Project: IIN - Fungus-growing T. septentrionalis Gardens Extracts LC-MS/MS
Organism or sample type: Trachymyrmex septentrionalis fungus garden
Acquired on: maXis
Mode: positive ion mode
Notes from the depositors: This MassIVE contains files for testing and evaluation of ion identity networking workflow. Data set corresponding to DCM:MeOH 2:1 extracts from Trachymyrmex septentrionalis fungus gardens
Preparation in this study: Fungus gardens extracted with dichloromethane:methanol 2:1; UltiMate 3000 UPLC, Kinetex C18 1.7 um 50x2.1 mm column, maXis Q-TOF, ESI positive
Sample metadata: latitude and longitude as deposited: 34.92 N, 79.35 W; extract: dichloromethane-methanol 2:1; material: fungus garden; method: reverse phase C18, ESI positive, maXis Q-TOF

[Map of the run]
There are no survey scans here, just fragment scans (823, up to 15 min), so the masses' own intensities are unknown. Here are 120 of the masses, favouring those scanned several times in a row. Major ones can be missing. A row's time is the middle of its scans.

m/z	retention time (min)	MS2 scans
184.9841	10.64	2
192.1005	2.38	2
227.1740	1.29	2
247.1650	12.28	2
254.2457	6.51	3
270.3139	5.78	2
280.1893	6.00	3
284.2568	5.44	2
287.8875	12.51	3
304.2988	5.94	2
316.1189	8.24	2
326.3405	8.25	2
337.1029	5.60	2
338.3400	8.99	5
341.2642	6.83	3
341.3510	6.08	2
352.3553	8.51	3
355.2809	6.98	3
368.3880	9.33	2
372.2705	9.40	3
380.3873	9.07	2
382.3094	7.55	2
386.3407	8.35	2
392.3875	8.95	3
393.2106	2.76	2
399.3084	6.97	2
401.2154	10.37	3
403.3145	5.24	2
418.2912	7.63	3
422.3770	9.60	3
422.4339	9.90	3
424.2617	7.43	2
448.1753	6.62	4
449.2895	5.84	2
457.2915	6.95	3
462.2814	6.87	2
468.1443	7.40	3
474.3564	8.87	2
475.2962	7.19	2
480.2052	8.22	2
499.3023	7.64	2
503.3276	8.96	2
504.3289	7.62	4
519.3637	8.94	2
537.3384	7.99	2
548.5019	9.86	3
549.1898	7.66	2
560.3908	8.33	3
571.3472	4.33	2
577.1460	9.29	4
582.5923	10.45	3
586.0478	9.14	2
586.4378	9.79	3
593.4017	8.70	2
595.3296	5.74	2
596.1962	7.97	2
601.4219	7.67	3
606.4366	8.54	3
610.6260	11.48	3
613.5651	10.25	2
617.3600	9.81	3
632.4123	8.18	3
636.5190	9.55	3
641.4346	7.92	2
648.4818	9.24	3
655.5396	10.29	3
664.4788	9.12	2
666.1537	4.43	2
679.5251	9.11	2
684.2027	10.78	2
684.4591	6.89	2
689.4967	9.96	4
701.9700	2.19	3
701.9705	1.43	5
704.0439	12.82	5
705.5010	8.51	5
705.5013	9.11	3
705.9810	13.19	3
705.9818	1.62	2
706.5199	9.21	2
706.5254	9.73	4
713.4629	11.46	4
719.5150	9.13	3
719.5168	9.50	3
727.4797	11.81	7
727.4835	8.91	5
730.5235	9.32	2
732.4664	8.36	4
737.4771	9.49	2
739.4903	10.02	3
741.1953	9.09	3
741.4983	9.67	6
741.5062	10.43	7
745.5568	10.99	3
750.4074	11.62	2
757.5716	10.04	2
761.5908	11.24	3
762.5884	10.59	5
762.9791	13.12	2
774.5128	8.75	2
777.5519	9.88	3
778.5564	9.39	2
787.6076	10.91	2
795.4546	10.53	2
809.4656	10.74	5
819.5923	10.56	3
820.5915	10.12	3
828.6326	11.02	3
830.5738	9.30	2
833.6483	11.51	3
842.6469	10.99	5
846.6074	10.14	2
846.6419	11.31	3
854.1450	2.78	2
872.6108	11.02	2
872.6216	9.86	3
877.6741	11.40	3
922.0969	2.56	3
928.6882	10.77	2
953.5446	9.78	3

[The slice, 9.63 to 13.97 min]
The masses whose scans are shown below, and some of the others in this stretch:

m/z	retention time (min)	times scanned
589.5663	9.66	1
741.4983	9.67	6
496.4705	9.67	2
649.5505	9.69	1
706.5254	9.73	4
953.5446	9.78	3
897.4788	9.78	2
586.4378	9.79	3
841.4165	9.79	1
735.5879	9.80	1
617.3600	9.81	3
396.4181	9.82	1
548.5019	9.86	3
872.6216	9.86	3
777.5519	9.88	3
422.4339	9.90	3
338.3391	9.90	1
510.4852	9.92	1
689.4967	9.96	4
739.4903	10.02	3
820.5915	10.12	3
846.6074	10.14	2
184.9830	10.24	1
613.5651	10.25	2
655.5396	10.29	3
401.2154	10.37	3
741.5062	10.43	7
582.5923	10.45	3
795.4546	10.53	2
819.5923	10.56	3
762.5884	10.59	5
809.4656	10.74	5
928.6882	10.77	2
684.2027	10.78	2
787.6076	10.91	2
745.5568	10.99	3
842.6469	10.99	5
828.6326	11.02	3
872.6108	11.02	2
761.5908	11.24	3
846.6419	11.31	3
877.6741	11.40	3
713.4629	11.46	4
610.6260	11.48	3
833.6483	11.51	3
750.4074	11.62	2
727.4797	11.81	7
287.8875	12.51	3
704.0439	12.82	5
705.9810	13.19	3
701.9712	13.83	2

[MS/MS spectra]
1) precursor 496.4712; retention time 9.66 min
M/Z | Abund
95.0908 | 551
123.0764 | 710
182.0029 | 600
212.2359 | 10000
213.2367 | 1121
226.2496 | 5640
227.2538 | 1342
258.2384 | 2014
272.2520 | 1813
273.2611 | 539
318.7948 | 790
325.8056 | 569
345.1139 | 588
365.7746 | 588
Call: Best ion formula, uncertain: C31H62NO3+.
Fragment ions: 212.2359 = C14H30N+

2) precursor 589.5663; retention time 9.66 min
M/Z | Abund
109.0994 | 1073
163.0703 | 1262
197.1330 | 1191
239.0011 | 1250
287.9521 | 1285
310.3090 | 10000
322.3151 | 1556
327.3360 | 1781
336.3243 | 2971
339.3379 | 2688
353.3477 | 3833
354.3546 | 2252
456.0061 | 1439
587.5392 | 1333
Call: Best ion formula, uncertain: C38H73N2O2+.
Fragment ions: 197.1330 = C15H17+; 310.3090 = C20H40NO+; 327.3360 = C20H43N2O+; 336.3243 = C22H42NO+; 339.3379 = C21H43N2O+

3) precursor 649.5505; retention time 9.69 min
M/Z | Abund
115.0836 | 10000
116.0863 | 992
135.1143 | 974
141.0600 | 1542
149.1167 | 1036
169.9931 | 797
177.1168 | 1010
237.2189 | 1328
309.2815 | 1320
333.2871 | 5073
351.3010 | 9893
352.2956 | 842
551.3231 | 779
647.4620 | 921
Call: Best ion formula, uncertain: C39H73N2O5+.
Fragment ions: 149.1167 = C7H17O3+; 351.3010 = C21H39N2O2+

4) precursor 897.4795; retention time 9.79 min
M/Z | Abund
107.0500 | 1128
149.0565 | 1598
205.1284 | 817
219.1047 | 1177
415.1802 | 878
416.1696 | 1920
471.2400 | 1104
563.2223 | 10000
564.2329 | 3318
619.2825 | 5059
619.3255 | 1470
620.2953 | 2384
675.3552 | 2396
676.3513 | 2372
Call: Best ion formula, uncertain: C53H69O12+.
Candidates for C53H68O12 [M+H]+, with the chance of each: CC(C)(C)c1cc(CCC(=O)OCC(COC(=O)CCc2ccc(O)cc2)(COC(=O)CCc2ccc(O)cc2)COC(=O)CCc2cc(C(C)(C)C)c(O)c(C(C)(C)C)c2)ccc1O (in silico) 14%; other 86%
Fragment ions: 107.0500 = C7H7O+; 415.1802 = C16H31O12+; 563.2223 = C32H35O9+; 619.3255 = C37H47O8+; 675.3552 = C40H51O9+

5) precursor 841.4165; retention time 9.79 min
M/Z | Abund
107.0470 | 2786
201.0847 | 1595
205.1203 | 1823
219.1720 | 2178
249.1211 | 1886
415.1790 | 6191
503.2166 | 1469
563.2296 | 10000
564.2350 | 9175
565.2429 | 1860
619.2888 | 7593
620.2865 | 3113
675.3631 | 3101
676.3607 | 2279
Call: Tentatively CC(C)(C)c1cc(CCC(=O)OCC(COC(=O)CCc2ccc(O)cc2)(COC(=O)CCc2ccc(O)cc2)COC(=O)CCc2ccc(O)cc2)cc(C(C)(C)C)c1O (C49H60O12, [M+H]+). Class: Carboxylic acids and derivatives. This scan alone may not settle the call.
Candidates for C49H60O12 [M+H]+, with the chance of each: CC(C)(C)c1cc(CCC(=O)OCC(COC(=O)CCc2ccc(O)cc2)(COC(=O)CCc2ccc(O)cc2)COC(=O)CCc2ccc(O)cc2)cc(C(C)(C)C)c1O 59%; other 41%
Fragment ions: 415.1790 = C16H31O12+; 563.2296 = C32H35O9+; 565.2429 = C32H37O9+; 619.2888 = C36H43O9+; 675.3631 = C44H51O6+ loss of C5H10O6

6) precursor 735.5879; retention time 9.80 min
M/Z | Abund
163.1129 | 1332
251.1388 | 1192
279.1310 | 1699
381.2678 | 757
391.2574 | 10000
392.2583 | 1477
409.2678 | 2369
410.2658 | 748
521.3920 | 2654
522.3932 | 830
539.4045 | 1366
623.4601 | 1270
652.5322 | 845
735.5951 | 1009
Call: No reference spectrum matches. Ranked ion formulas (unconfirmed): C43H79N2O7+, score 0.12.

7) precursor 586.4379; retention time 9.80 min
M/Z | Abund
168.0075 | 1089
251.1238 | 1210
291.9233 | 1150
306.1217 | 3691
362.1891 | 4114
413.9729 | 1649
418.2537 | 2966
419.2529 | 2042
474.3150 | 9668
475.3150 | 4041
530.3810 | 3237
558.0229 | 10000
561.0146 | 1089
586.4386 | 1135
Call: Best ion formula, uncertain: C36H61NO3P+. This scan alone may not settle the call.

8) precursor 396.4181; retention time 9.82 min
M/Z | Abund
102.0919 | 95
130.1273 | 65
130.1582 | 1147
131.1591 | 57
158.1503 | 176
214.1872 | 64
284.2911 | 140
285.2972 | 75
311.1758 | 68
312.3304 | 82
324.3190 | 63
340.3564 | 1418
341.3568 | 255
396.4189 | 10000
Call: Best ion formula, uncertain: C26H54NO+. This scan alone may not settle the call.
Fragment ions: 102.0919 = C5H12NO+; 130.1582 = C8H20N+; 340.3564 = C22H46NO+ loss of C4H8; 396.4189 = precursor

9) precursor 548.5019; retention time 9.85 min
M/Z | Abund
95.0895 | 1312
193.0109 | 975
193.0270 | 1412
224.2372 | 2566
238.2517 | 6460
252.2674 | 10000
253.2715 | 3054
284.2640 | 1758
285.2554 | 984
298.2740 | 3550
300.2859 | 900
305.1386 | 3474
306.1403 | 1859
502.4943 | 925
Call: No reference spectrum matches. Ranked ion formulas (unconfirmed): C35H66NO3+, score 0.83. The first would be C35H65NO3 as [M+H]+. Assuming C35H66NO3+: assigned product ions: 502.4943 C34H64NO+, 298.2740 C18H36NO2+, 285.2554 C21H33+, 252.2674 C17H34N+, 238.2517 C16H32N+, 224.2372 C15H30N+.

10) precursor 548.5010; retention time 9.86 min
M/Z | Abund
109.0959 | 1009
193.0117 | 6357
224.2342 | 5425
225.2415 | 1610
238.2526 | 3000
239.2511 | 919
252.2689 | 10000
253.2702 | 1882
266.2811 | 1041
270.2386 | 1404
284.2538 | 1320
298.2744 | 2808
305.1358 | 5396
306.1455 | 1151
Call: Tentatively the lipid Cer 35:3;O2 (C35H65NO3, [M+H]+). Some main peaks are unassigned, so the spectrum may be mixed.

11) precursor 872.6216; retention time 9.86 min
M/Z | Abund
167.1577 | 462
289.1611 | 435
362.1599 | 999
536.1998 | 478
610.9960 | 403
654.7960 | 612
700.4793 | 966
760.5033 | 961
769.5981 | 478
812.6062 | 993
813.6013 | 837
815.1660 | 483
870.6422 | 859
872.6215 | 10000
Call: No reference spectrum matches. No formula scored well. Precursor loses C2H4O2 to 812.6062.

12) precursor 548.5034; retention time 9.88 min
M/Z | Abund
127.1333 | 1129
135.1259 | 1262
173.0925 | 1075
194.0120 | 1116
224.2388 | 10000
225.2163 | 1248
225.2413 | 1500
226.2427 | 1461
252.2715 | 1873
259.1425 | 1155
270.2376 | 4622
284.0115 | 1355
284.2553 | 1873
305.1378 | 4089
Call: Best ion formula, uncertain: C35H66NO3+. Some main peaks are unassigned, so the spectrum may be mixed.

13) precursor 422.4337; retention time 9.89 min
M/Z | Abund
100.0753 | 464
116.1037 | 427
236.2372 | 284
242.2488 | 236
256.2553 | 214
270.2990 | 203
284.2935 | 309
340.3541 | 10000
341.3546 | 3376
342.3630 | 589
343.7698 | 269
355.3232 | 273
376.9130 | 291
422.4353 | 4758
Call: Best ion formula, uncertain: C28H56NO+. This scan alone may not settle the call.

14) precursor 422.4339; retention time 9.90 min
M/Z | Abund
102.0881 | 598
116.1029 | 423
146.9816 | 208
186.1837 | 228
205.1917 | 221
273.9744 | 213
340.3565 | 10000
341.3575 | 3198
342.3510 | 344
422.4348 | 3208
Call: Likely N-cyclohexyldocosanamide, CCCCCCCCCCCCCCCCCCCCCC(=O)NC1CCCCC1 or a close isomer (C28H55NO, [M+H]+).
Fragment ions: 340.3565 = C22H46NO+ loss of C6H10; 422.4348 = precursor

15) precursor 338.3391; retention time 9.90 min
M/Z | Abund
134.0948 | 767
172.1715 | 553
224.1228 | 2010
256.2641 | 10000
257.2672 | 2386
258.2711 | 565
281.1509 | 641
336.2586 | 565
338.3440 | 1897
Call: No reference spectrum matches. Ranked ion formulas (unconfirmed): C22H44NO+, score 0.17.

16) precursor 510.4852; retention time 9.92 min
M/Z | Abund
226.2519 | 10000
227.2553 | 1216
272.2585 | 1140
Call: Likely 2-(hexadecanoylamino)hexadecanoic acid, CCCCCCCCCCCCCCCC(=O)NC(CCCCCCCCCCCCCC)C(=O)O or a close isomer (C32H63NO3, [M+H]+). Class: Carboxylic acids and derivatives.
Fragment ions: 226.2519 = C15H32N+; 272.2585 = C16H34NO2+

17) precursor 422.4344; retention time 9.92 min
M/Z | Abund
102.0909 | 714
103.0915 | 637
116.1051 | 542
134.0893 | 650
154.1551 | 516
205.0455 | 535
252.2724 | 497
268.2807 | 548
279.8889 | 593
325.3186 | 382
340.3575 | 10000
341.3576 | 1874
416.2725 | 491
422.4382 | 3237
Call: Best ion formula, uncertain: C28H56NO+.
Candidates for C28H55NO [M+H]+, with the chance of each: N-cyclohexyldocosanamide, CCCCCCCCCCCCCCCCCCCCCC(=O)NC1CCCCC1 36%; other 64%
Fragment ions: 102.0909 = C5H12NO+; 340.3575 = C22H46NO+ loss of C6H10; 422.4382 = precursor

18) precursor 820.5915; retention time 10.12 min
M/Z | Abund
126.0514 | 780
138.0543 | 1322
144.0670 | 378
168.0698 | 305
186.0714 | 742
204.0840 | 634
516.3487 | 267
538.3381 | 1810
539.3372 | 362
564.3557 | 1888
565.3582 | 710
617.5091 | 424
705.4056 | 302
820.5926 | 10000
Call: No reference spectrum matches. No formula scored well. Precursor loses C8H13NO5 to 617.5091.

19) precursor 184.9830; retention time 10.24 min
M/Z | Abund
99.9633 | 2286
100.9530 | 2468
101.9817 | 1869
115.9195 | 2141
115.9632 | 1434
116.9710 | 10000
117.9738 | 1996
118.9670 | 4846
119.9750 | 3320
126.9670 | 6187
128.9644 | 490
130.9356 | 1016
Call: Likely inorganic or metal-containing ion.

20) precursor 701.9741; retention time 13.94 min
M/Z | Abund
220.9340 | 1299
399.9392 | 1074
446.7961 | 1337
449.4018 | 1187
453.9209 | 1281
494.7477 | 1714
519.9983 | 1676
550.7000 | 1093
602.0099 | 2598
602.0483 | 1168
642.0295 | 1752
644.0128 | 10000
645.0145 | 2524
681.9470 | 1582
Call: Best formula C20H23BrFNO18 as [M+K]+; not identified further.
Fragment ions: 644.0128 = C20H23BrNO18+ loss of FK

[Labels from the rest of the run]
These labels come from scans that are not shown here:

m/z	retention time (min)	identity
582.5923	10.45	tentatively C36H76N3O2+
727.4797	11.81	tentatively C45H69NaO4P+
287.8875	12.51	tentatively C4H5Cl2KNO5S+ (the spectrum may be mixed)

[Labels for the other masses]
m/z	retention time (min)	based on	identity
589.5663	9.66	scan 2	tentatively C38H73N2O2+
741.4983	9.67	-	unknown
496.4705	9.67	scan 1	tentatively C31H62NO3+
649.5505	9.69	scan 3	tentatively C39H73N2O5+
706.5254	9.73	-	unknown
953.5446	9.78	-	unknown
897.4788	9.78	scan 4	tentatively C53H69O12+
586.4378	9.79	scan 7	tentatively C36H61NO3P+
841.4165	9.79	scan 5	tentatively CC(C)(C)c1cc(CCC(=O)OCC(COC(=O)CCc2ccc(O)cc2)(COC(=O)CCc2ccc(O)cc2)COC(=O)CCc2ccc(O)cc2)cc(C(C)(C)C)c1O, C49H60O12 [M+H]+, usually a lab contaminant
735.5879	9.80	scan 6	unknown
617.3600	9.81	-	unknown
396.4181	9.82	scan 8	tentatively C26H54NO+
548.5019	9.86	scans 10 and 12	tentatively Cer 35:3;O2, C35H65NO3 [M+H]+ (the spectrum may be mixed)
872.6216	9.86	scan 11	unknown
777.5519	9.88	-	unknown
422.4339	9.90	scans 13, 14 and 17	likely N-cyclohexyldocosanamide or an isomer, C28H55NO [M+H]+, usually a lab contaminant
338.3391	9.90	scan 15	unknown
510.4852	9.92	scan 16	likely 2-(hexadecanoylamino)hexadecanoic acid or an isomer, C32H63NO3 [M+H]+
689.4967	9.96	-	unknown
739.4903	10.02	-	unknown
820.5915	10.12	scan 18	unknown
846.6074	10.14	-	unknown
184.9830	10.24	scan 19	probably an inorganic or metal-containing ion
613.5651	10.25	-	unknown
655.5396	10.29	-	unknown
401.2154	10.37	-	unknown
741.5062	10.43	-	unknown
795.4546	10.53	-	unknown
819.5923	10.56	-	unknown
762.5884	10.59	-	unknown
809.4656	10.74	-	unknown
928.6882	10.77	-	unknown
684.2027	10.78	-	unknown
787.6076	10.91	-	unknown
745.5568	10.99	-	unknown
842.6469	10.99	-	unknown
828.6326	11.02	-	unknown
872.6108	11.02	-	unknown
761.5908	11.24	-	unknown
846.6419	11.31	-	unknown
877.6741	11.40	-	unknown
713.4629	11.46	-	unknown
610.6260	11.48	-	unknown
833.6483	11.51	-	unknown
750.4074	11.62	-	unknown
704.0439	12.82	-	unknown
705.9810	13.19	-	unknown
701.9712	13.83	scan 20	probably C20H23BrFNO18 [M+K]+